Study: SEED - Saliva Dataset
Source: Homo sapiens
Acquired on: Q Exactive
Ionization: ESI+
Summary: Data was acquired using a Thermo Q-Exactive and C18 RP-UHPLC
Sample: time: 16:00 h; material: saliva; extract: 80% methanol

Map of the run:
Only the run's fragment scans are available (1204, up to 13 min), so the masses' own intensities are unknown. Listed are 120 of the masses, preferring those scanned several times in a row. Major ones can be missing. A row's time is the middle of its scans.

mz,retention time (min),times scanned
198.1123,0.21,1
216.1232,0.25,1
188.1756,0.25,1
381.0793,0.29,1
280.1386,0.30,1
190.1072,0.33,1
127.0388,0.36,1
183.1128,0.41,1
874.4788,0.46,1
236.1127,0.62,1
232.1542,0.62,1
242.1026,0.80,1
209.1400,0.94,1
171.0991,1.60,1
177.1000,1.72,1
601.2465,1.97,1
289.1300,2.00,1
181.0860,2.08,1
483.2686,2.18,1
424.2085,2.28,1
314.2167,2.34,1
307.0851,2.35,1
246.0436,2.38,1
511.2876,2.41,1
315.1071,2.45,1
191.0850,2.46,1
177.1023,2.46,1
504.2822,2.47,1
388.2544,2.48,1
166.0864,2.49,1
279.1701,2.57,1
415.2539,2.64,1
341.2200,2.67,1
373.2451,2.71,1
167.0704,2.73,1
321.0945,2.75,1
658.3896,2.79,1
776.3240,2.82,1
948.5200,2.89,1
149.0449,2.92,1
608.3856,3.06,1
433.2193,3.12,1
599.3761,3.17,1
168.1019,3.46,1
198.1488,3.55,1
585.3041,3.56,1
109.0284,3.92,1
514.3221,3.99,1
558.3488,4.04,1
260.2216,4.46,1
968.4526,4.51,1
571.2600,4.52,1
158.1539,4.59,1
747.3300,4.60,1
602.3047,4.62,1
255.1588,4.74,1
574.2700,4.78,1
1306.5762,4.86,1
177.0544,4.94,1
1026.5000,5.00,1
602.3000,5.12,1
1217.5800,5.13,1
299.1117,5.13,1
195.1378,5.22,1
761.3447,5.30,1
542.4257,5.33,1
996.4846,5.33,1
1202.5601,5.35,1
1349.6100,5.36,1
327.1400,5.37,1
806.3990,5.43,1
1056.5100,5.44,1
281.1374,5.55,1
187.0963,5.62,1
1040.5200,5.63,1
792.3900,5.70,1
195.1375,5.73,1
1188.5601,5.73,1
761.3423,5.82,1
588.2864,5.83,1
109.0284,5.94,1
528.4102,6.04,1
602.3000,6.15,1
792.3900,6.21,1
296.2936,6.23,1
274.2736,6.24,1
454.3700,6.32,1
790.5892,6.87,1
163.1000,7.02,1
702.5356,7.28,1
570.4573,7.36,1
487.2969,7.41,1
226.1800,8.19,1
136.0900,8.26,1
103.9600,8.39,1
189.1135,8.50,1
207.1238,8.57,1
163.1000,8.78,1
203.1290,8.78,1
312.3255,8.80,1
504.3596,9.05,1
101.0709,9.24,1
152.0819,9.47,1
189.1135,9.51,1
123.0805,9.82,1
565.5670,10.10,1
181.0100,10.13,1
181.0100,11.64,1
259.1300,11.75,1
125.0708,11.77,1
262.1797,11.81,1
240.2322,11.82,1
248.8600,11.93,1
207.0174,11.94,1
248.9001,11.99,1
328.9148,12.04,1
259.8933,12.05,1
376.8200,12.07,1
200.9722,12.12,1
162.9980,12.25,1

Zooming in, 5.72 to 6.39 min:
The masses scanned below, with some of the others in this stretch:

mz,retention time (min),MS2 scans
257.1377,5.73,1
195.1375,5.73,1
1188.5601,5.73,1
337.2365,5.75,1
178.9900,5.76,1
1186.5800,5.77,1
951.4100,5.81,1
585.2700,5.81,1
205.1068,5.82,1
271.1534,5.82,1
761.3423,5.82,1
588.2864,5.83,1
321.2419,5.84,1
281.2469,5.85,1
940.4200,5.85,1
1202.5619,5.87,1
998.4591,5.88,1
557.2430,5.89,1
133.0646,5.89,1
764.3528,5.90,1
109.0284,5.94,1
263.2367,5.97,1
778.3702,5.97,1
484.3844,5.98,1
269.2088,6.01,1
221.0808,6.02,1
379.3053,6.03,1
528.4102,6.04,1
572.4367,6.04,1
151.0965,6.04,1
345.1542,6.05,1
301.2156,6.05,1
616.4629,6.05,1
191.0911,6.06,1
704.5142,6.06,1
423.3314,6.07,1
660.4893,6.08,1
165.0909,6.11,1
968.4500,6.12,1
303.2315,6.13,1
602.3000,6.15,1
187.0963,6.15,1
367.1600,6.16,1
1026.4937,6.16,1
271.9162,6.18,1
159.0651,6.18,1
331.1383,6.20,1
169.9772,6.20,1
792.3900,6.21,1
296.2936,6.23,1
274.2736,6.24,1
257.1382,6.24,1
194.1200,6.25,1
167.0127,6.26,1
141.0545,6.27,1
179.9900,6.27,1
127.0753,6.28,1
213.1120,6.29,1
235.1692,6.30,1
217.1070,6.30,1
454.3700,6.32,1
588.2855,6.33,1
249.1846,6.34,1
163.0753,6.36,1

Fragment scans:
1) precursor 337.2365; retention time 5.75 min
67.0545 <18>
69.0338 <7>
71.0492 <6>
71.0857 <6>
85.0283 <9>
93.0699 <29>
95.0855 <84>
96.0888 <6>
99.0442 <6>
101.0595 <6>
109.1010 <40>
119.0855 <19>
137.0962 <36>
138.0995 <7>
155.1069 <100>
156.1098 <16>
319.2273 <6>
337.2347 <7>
The ion is C20H33O4+.
Peak formulas, by exact mass: 337.2347: C20H33O4+ (precursor); 319.2273: C20H31O3+; 155.1069: C9H15O2+; 137.0962: C9H13O+; 119.0855: C9H11+; 109.1010: C8H13+; 101.0595: C5H9O2+; 99.0442: C5H7O2+; 95.0855: C7H11+; 93.0699: C7H9+; 85.0283: C4H5O2+; 71.0857: C5H11+; 71.0492: C4H7O+; 69.0338: C4H5O+; 67.0545: C5H7+

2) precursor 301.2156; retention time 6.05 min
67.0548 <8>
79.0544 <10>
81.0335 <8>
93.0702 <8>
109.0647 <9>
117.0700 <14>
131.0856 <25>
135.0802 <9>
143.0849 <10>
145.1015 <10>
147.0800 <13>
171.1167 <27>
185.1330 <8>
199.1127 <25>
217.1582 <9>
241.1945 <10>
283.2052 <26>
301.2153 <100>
The ion is C20H29O2+.
Possible structures (probability): CCCCCCC=CC1=C(CC=CCCCC(=O)O)C(=O)CC1 as [M+H-H2O]+ (0.18); 19-Norprogesterone, CC(=O)C1CCC2C3CCC4=CC(=O)CCC4C3CCC12C as [M+H]+ (0.04); none of these (0.78)
Peak formulas, by exact mass: 301.2153: C20H29O2+ (precursor); 283.2052: C20H27O+; 241.1945: C18H25+; 217.1582: C15H21O+; 199.1127: C14H15O+; 185.1330: C14H17+; 171.1167: C13H15+; 147.0800: C10H11O+; 145.1015: C11H13+; 143.0849: C11H11+; 135.0802: C9H11O+; 131.0856: C10H11+; 117.0700: C9H9+; 109.0647: C7H9O+; 93.0702: C7H9+; 81.0335: C5H5O+; 79.0544: C6H7+; 67.0548: C5H7+

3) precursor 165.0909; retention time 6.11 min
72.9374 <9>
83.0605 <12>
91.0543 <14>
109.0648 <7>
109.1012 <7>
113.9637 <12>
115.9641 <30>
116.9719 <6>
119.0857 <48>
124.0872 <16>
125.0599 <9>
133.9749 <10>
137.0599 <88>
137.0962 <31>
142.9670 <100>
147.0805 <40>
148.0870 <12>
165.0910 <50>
C10H13O2+; most likely C10H12O2 as [M+H]+. No structure assigned.
Possible structures for C10H12O2 [M+H]+ (probability): Thymoquinone, CC1=CC(=O)C(C(C)C)=CC1=O (0.26); 3-methyl-6-propan-2-ylcyclohexa-3,5-diene-1,2-dione, CC1=CC=C(C(C)C)C(=O)C1=O (0.09); 2-methyl-6-propan-2-ylcyclohexa-2,5-diene-1,4-dione, CC1=CC(=O)C=C(C(C)C)C1=O (0.07); 2-ethylidene-4-propan-2-ylcyclopent-4-ene-1,3-dione, CC=C1C(=O)C=C(C(C)C)C1=O (0.05); 2,6-dimethyl-2,3-dihydro-1-benzofuran-4-ol, Cc1cc(O)c2c(c1)OC(C)C2 (0.04); none of these (0.49)
Peak formulas, by exact mass: 165.0910: C10H13O2+ (precursor); 147.0805: C10H11O+; 137.0962: C9H13O+; 137.0599: C8H9O2+; 125.0599: C7H9O2+; 119.0857: C9H11+; 109.1012: C8H13+; 109.0648: C7H9O+; 91.0543: C7H7+

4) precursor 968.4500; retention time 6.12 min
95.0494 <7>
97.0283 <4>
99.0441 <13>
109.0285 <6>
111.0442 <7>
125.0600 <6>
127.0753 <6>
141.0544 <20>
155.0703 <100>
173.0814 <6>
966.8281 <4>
Fragments with one fitting formula: 155.0703 C8H11O3+, 141.0544 C7H9O3+, 127.0753 C7H11O2+, 125.0600 C7H9O2+, 111.0442 C6H7O2+, 109.0285 C6H5O2+, 99.0441 C5H7O2+, 95.0494 C6H7O+. No confident formula. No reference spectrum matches.

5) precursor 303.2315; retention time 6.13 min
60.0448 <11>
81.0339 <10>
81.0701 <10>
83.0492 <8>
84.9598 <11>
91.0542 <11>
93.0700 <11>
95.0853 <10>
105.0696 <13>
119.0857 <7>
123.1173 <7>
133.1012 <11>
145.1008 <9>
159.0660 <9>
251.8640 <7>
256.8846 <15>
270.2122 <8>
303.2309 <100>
The ion is C20H31O2+.
Possible structures for C20H30O2 [M+H]+ (probability): Stenbolone, CC1=CC2(C)C(CCC3C2CCC2(C)C(O)CCC32)CC1=O (0.13); Methyl-1-testosterone, CC12C=CC(=O)CC1CCC1C2CCC2(C)C1CCC2(C)O (0.06); CC1=CC(=O)CC2CCC3C4CCCC4(CO)CCC3C12C (0.05); none of these (0.76)
Peak formulas, by exact mass: 303.2309: C20H31O2+ (precursor); 145.1008: C11H13+; 133.1012: C10H13+; 123.1173: C9H15+; 119.0857: C9H11+; 105.0696: C8H9+; 95.0853: C7H11+; 93.0700: C7H9+; 91.0542: C7H7+; 83.0492: C5H7O+; 81.0701: C6H9+; 81.0339: C5H5O+

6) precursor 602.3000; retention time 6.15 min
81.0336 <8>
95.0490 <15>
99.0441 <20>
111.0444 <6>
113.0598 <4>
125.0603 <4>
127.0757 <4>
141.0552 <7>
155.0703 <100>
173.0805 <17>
C25H48NO15+; most likely C25H44O15 as [M+NH4]+. No structure assigned.
Peak formulas, by exact mass: 173.0805: C8H13O4+; 155.0703: C8H11O3+; 141.0552: C7H9O3+; 127.0757: C7H11O2+; 125.0603: C7H9O2+; 113.0598: C6H9O2+; 111.0444: C6H7O2+; 99.0441: C5H7O2+; 95.0490: C6H7O+; 81.0336: C5H5O+

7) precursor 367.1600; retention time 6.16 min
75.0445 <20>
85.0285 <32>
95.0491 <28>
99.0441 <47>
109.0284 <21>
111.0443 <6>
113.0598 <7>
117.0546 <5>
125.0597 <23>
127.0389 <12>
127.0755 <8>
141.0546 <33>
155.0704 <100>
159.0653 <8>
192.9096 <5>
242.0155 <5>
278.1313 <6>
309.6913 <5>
Ion formula probably C15H27O10+.
Peak formulas, by exact mass: 159.0653: C7H11O4+; 155.0704: C8H11O3+; 141.0546: C7H9O3+; 127.0755: C7H11O2+; 127.0389: C6H7O3+; 125.0597: C7H9O2+; 117.0546: C5H9O3+; 113.0598: C6H9O2+; 111.0443: C6H7O2+; 109.0284: C6H5O2+; 99.0441: C5H7O2+; 95.0491: C6H7O+; 85.0285: C4H5O2+; 75.0445: C3H7O2+

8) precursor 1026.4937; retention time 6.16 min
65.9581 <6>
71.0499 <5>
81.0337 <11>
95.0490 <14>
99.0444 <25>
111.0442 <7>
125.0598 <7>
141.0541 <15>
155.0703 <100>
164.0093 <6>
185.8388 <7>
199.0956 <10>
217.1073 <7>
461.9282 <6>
Fragments with one fitting formula: 155.0703 C8H11O3+, 125.0598 C7H9O2+, 111.0442 C6H7O2+, 99.0444 C5H7O2+, 95.0490 C6H7O+, 81.0337 C5H5O+. No confident formula. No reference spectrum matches.

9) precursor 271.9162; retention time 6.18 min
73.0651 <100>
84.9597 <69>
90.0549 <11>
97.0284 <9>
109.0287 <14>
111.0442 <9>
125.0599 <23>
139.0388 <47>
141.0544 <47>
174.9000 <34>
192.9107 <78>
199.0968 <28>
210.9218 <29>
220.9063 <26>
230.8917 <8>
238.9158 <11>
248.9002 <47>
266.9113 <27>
Likely inorganic or metal-containing ion.

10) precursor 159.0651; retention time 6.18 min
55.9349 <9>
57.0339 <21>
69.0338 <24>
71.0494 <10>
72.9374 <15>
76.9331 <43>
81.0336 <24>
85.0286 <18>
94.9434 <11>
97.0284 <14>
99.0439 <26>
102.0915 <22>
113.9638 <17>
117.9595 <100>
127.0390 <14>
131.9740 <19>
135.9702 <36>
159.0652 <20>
C7H11O4+; most likely C7H10O4 as [M+H]+. No structure assigned. Some main peaks are unassigned, so the spectrum may be mixed.

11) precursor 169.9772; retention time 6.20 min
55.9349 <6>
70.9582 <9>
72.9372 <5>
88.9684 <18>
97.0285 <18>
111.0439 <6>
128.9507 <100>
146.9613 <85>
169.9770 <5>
Likely iron adduct ion: FeC4H6N2O2+.

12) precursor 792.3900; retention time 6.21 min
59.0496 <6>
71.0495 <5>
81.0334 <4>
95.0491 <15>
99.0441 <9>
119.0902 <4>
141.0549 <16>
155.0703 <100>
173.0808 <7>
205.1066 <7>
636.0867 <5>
Fragments with one fitting formula: 155.0703 C8H11O3+, 141.0549 C7H9O3+, 99.0441 C5H7O2+, 95.0491 C6H7O+, 59.0496 C3H7O+. No confident formula. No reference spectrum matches.

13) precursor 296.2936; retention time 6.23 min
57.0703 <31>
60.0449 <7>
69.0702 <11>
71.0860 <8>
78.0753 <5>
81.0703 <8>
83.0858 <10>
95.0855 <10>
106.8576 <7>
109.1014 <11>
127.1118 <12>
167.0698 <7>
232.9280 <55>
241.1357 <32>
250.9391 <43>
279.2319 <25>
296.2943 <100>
Likely inorganic or metal-containing ion. This scan alone may not settle the call.

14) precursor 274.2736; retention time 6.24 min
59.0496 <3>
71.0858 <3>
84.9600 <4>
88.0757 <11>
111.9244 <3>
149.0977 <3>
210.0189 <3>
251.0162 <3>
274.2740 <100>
The ion is C16H36NO2+.
Peak formulas, by exact mass: 274.2740: C16H36NO2+ (precursor); 88.0757: C4H10NO+; 71.0858: C5H11+; 59.0496: C3H7O+

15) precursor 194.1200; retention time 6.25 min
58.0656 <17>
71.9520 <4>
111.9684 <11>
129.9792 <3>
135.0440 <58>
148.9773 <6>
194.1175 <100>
C11H16NO2+; most likely C11H15NO2 as [M+H]+. No structure assigned.
Possible structures for C11H15NO2 [M+H]+ (probability): Butyl 4-aminobenzoate, CCCCOC(=O)c1ccc(N)cc1 (0.35); pentyl pyridine-4-carboxylate, CCCCCOC(=O)c1ccncc1 (0.04); none of these (0.61)
Peak formulas, by exact mass: 194.1175: C11H16NO2+ (precursor); 135.0440: C8H7O2+; 58.0656: C3H8N+

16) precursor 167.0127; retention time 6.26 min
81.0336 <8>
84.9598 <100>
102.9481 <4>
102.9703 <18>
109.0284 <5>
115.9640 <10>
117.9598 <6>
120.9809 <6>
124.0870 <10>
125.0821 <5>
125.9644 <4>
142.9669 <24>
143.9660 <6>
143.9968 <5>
Likely inorganic or metal-containing ion.

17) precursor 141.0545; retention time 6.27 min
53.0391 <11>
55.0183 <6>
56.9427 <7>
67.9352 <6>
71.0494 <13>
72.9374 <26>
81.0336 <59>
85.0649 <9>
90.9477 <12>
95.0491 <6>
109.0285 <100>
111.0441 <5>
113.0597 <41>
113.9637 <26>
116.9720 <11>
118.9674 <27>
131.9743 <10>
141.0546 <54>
C7H9O3+; most likely C7H8O3 as [M+H]+. No structure assigned.
Peak formulas, by exact mass: 141.0546: C7H9O3+ (precursor); 113.0597: C6H9O2+; 111.0441: C6H7O2+; 109.0285: C6H5O2+; 95.0491: C6H7O+; 85.0649: C5H9O+; 81.0336: C5H5O+; 71.0494: C4H7O+; 55.0183: C3H3O+; 53.0391: C4H5+

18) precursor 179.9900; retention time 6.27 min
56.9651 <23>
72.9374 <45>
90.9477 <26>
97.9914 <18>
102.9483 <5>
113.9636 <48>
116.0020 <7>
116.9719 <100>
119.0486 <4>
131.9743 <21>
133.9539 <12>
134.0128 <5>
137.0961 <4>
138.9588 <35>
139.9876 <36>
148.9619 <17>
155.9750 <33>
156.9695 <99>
Likely inorganic or metal-containing ion.

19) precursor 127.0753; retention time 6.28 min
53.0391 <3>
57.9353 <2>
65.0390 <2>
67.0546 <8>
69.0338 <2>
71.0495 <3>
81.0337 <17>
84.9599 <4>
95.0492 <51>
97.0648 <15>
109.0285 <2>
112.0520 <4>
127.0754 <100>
C7H11O2+; most likely C7H10O2 as [M+H]+. No structure assigned.
Peak formulas, by exact mass: 127.0754: C7H11O2+ (precursor); 97.0648: C6H9O+; 95.0492: C6H7O+; 81.0337: C5H5O+; 71.0495: C4H7O+; 69.0338: C4H5O+; 67.0546: C5H7+; 65.0390: C5H5+; 53.0391: C4H5+

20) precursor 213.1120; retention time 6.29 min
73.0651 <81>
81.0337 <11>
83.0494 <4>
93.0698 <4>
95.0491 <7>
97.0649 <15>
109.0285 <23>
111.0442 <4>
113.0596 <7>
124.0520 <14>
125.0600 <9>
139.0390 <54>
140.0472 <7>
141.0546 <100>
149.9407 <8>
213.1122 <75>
C11H17O4+; most likely C11H16O4 as [M+H]+. No structure assigned.
Peak formulas, by exact mass: 213.1122: C11H17O4+ (precursor); 141.0546: C7H9O3+; 139.0390: C7H7O3+; 125.0600: C7H9O2+; 124.0520: C7H8O2+•; 113.0596: C6H9O2+; 111.0442: C6H7O2+; 109.0285: C6H5O2+; 97.0649: C6H9O+; 95.0491: C6H7O+; 93.0698: C7H9+; 83.0494: C5H7O+; 81.0337: C5H5O+; 73.0651: C4H9O+

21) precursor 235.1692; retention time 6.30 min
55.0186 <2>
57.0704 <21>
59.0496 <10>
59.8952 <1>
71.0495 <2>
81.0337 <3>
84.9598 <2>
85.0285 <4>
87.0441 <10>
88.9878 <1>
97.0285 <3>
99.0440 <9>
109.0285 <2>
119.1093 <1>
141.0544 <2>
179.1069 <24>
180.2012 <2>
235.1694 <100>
[M+H]+ of C15H22O2, probably 3,5-Ditert-butyl-4-hydroxybenzaldehyde, CC(C)(C)c1cc(C=O)cc(C(C)(C)C)c1O.
Possible structures for C15H22O2 [M+H]+ (probability): 3,5-Ditert-butyl-4-hydroxybenzaldehyde, CC(C)(C)c1cc(C=O)cc(C(C)(C)C)c1O (0.78); 3,5-Di-tert-butylsalicylaldehyde, CC(C)(C)c1cc(C=O)c(O)c(C(C)(C)C)c1 (0.12); none of these (0.10)
Peak formulas, by exact mass: 235.1694: C15H23O2+ (precursor); 179.1069: C11H15O2+ (piece *c1cc(C=O)cc(C(C)(C)C)c1O); 109.0285: C6H5O2+; 99.0440: C5H7O2+; 97.0285: C5H5O2+; 87.0441: C4H7O2+; 85.0285: C4H5O2+; 81.0337: C5H5O+; 71.0495: C4H7O+; 59.0496: C3H7O+; 57.0704: C4H9+ (piece *C(C)(C)C); 55.0186: C3H3O+

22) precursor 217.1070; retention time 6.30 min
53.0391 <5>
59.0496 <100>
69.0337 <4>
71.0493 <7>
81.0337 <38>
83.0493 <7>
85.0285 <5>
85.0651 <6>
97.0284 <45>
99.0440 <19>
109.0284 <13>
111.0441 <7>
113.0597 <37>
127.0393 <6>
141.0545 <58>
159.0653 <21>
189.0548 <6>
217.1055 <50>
Fragments with one fitting formula: 159.0653 C7H11O4+, 141.0545 C7H9O3+, 127.0393 C6H7O3+, 113.0597 C6H9O2+, 111.0441 C6H7O2+, 99.0440 C5H7O2+, 97.0284 C5H5O2+, 85.0651 C5H9O+, 83.0493 C5H7O+, 81.0337 C5H5O+, 71.0493 C4H7O+, 59.0496 C3H7O+. No confident formula. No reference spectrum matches.

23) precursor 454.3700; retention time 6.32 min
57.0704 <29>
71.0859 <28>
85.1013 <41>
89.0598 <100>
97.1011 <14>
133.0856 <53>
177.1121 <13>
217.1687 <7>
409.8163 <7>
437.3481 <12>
Fragments with one fitting formula: 133.0856 C6H13O3+, 97.1011 C7H13+, 89.0598 C4H9O2+, 85.1013 C6H13+, 71.0859 C5H11+, 57.0704 C4H9+. Commonly read as 133.0856 (polyethylene glycol unit), 89.0598 (polyethylene glycol unit), though other structures fit. No confident formula. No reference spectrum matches.

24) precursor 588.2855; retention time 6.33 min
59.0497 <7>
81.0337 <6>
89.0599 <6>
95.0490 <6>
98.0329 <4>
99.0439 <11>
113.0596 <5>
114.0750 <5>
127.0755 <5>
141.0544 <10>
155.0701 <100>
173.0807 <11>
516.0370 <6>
Ion formula probably C24H46NO15+.
Peak formulas, by exact mass: 173.0807: C8H13O4+; 155.0701: C8H11O3+; 141.0544: C7H9O3+; 127.0755: C7H11O2+; 113.0596: C6H9O2+; 99.0439: C5H7O2+; 95.0490: C6H7O+; 89.0599: C4H9O2+; 81.0337: C5H5O+; 59.0497: C3H7O+

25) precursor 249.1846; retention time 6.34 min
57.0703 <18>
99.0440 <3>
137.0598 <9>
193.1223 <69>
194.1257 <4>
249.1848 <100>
[M+H]+ of C16H24O2, probably 3',5'-Bis(tert-butyl)-4'-hydroxyacetophenone, CC(=O)c1cc(C(C)(C)C)c(O)c(C(C)(C)C)c1.
Possible structures for C16H24O2 [M+H]+ (probability): 3',5'-Bis(tert-butyl)-4'-hydroxyacetophenone, CC(=O)c1cc(C(C)(C)C)c(O)c(C(C)(C)C)c1 (0.75); 1-(3,5-ditert-butyl-2-hydroxyphenyl)ethanone, CC(=O)c1cc(C(C)(C)C)cc(C(C)(C)C)c1O (0.03); 7-tert-butyl-2,2,8-trimethyl-3,4-dihydrochromen-6-ol, Cc1c2c(cc(O)c1C(C)(C)C)CCC(C)(C)O2 (0.03); none of these (0.19)
Peak formulas, by exact mass: 249.1848: C16H25O2+ (precursor); 193.1223: C12H17O2+ (piece *c1cc(C(C)=O)cc(C(C)(C)C)c1O); 137.0598: C8H9O2+; 99.0440: C5H7O2+; 57.0703: C4H9+ (piece *C(C)(C)C)

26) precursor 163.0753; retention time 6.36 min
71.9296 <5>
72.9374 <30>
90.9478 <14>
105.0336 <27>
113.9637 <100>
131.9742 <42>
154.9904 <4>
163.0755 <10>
The ion is C10H11O2+. Some main peaks are unassigned, so the spectrum may be mixed.

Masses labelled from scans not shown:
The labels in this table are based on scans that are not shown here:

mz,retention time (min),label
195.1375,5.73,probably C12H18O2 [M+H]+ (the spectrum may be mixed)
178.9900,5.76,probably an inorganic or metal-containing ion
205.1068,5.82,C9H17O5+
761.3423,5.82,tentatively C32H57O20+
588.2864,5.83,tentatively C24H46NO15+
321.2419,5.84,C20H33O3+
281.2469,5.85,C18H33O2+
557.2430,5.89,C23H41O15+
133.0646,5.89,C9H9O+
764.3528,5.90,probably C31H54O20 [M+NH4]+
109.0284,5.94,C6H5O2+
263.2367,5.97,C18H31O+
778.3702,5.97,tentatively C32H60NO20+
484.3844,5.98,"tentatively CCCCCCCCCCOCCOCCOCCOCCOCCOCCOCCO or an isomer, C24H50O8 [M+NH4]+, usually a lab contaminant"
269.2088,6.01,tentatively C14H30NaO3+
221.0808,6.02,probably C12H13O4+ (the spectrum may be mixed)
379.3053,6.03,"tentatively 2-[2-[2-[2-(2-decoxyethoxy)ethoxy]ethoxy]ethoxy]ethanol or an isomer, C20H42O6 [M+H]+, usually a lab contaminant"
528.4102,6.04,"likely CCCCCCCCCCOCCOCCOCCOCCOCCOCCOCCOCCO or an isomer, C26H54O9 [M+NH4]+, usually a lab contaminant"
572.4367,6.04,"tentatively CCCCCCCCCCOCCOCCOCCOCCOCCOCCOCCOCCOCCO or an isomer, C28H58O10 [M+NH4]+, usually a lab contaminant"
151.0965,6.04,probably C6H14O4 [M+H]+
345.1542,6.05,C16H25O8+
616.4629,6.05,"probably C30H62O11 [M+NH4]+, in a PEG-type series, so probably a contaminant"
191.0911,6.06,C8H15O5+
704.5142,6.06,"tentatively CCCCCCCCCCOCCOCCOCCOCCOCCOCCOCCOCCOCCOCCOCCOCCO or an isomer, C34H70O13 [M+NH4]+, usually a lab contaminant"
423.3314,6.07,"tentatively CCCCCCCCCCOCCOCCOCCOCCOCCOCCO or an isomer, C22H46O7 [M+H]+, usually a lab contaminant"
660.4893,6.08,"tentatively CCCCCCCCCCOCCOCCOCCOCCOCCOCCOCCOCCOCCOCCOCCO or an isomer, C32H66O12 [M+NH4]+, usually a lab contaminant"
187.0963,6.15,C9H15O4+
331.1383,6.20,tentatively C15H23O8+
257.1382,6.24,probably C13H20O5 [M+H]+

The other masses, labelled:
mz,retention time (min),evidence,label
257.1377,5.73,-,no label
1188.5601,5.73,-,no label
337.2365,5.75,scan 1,C20H33O4+
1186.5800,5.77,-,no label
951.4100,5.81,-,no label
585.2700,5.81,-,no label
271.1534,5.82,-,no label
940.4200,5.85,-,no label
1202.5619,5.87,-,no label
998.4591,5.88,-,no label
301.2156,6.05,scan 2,C20H29O2+
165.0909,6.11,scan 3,probably C10H12O2 [M+H]+
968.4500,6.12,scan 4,no label
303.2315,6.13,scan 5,C20H31O2+
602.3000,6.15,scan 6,probably C25H44O15 [M+NH4]+
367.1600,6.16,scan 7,tentatively C15H27O10+
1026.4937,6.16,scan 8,no label
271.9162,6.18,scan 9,probably an inorganic or metal-containing ion
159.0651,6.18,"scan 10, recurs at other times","probably C7H10O4 [M+H]+ (the spectrum may be mixed) (perhaps background, or a peak's tail)"
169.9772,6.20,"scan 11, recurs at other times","probably an iron adduct ion (perhaps background, or a peak's tail)"
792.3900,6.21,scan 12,no label
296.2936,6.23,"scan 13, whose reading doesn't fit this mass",no label
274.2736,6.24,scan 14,C16H36NO2+
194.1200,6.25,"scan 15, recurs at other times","probably C11H15NO2 [M+H]+ (perhaps background, or a peak's tail)"
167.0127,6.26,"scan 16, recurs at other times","probably an inorganic or metal-containing ion (perhaps background, or a peak's tail)"
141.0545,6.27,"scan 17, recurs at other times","probably C7H8O3 [M+H]+ (perhaps background, or a peak's tail)"
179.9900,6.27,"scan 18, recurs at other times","probably an inorganic or metal-containing ion (perhaps background, or a peak's tail)"
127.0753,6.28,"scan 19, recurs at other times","probably C7H10O2 [M+H]+ (perhaps background, or a peak's tail)"
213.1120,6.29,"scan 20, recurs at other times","probably C11H16O4 [M+H]+ (perhaps background, or a peak's tail)"
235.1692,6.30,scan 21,"likely 3,5-Ditert-butyl-4-hydroxybenzaldehyde, C15H22O2 [M+H]+, usually a lab contaminant"
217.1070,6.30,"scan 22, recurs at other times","no label (perhaps background, or a peak's tail)"
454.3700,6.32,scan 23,no label
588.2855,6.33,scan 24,tentatively C24H46NO15+
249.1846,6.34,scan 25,"likely 3',5'-Bis(tert-butyl)-4'-hydroxyacetophenone, C16H24O2 [M+H]+, usually a lab contaminant"
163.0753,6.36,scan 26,probably C10H11O2+ (the spectrum may be mixed)